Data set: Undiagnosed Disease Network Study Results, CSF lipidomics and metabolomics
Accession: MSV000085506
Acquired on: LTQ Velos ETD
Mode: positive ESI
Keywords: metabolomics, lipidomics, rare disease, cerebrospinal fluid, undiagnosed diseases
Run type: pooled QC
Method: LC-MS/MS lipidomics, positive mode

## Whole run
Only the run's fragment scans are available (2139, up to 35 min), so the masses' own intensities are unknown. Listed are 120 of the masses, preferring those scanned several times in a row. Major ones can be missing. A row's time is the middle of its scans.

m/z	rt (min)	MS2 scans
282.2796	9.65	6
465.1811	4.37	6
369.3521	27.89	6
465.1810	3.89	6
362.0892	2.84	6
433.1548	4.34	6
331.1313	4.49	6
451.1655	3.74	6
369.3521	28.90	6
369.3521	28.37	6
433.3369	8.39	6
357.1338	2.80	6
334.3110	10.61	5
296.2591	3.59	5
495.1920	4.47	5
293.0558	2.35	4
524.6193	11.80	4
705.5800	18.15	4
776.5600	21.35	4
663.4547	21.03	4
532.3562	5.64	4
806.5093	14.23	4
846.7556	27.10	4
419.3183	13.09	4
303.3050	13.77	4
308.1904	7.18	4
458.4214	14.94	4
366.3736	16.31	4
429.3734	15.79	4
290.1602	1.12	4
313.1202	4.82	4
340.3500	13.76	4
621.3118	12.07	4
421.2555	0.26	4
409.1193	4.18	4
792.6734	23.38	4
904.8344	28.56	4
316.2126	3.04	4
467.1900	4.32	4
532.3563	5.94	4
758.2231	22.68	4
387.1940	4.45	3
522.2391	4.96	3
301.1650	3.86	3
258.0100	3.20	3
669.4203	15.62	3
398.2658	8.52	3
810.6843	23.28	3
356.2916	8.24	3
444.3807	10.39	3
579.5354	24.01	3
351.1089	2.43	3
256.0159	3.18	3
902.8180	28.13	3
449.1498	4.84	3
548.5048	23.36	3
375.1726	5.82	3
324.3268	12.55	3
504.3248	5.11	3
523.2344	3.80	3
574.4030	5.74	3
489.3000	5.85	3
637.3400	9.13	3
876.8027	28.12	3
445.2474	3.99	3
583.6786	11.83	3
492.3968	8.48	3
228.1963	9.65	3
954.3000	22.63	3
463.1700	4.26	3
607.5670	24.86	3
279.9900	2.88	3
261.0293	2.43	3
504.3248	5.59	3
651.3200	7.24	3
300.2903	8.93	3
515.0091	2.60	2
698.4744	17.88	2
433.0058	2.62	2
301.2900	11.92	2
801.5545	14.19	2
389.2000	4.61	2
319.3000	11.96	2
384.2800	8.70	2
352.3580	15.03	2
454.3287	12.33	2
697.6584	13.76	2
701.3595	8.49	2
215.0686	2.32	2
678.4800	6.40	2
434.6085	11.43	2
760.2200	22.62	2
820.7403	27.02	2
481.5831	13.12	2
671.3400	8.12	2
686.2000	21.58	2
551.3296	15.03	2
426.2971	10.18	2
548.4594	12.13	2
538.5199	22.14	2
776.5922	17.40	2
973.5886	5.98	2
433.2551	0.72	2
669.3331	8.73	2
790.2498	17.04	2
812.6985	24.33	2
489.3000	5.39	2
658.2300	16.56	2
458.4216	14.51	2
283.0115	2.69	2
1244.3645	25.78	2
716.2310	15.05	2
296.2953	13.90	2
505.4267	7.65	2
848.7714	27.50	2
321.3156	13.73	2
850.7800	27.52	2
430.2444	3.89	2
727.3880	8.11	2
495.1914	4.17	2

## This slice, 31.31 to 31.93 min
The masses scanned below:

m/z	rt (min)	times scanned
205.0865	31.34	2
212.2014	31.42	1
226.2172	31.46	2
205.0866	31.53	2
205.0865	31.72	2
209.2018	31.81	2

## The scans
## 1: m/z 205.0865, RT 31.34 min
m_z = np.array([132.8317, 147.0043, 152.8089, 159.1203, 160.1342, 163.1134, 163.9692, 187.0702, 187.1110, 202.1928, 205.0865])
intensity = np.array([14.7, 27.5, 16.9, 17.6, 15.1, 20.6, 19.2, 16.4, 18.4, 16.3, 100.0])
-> Best ion formula, uncertain: C12H13O3+. This scan alone may not settle the call.

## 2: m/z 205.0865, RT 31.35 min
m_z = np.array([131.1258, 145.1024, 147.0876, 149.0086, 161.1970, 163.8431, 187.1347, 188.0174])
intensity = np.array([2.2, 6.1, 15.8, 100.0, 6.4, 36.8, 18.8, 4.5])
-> Best ion formula, uncertain: C12H13O3+. This scan alone may not settle the call. Some main peaks are unassigned, so the spectrum may be mixed.

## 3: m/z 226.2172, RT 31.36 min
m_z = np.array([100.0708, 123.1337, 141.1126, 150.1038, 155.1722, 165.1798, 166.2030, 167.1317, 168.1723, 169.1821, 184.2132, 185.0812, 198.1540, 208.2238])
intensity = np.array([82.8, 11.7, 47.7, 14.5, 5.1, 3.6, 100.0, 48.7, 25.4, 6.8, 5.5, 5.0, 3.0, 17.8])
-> Best ion formula, uncertain: C14H28NO+. This scan alone may not settle the call. Some main peaks are unassigned, so the spectrum may be mixed.

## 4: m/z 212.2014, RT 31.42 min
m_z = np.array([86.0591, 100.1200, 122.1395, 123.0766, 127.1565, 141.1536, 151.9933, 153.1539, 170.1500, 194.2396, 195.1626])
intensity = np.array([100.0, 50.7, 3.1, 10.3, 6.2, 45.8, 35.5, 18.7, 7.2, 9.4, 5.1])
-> Best ion formula, uncertain: C13H26NO+. This scan alone may not settle the call.

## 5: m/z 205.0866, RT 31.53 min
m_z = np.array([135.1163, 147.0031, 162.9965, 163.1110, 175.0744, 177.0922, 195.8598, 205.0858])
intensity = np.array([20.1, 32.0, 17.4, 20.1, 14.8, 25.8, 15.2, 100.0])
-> The ion is C12H13O3+. This scan alone may not settle the call.

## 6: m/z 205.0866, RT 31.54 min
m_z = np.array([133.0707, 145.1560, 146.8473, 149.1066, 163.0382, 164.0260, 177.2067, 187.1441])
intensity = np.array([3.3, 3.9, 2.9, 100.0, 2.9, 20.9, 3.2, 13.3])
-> The ion is C12H13O3+. This scan alone may not settle the call. Some main peaks are unassigned, so the spectrum may be mixed.

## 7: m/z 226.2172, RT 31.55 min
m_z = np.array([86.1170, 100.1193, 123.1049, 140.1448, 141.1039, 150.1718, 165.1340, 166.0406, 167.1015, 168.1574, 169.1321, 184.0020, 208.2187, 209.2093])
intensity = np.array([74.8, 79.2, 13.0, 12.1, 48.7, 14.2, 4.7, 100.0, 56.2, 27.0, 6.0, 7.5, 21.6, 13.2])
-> Best ion formula, uncertain: C14H28NO+. This scan alone may not settle the call. Some main peaks are unassigned, so the spectrum may be mixed.

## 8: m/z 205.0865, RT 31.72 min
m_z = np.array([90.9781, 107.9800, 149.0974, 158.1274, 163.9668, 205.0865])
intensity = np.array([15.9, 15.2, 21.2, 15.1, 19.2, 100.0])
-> Best ion formula, uncertain: C12H13O3+.

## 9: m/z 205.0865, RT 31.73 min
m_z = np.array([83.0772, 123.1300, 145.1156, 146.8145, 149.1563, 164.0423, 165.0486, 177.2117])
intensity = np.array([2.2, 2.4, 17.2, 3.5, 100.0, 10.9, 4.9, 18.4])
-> Best ion formula, uncertain: C12H13O3+. This scan alone may not settle the call. Some main peaks are unassigned, so the spectrum may be mixed.

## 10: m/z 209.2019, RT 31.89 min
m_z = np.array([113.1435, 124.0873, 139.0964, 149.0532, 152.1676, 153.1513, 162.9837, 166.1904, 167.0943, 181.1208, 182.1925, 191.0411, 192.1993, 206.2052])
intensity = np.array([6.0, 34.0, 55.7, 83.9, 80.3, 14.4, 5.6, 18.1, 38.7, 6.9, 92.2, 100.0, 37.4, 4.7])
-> Best ion formula, uncertain: C13H25N2+. This scan alone may not settle the call. Some main peaks are unassigned, so the spectrum may be mixed.

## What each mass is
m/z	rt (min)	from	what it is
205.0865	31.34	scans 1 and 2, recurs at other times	tentatively C12H13O3+ (perhaps background, or a peak's tail)
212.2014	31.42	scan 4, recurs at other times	tentatively C13H26NO+ (perhaps background, or a peak's tail)
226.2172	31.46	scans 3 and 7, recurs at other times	tentatively C14H28NO+ (the spectrum may be mixed) (perhaps background, or a peak's tail)
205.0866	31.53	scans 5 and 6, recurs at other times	probably C12H13O3+ (perhaps background, or a peak's tail)
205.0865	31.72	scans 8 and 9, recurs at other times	tentatively C12H13O3+ (perhaps background, or a peak's tail)
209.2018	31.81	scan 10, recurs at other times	tentatively C13H25N2+ (the spectrum may be mixed) (perhaps background, or a peak's tail)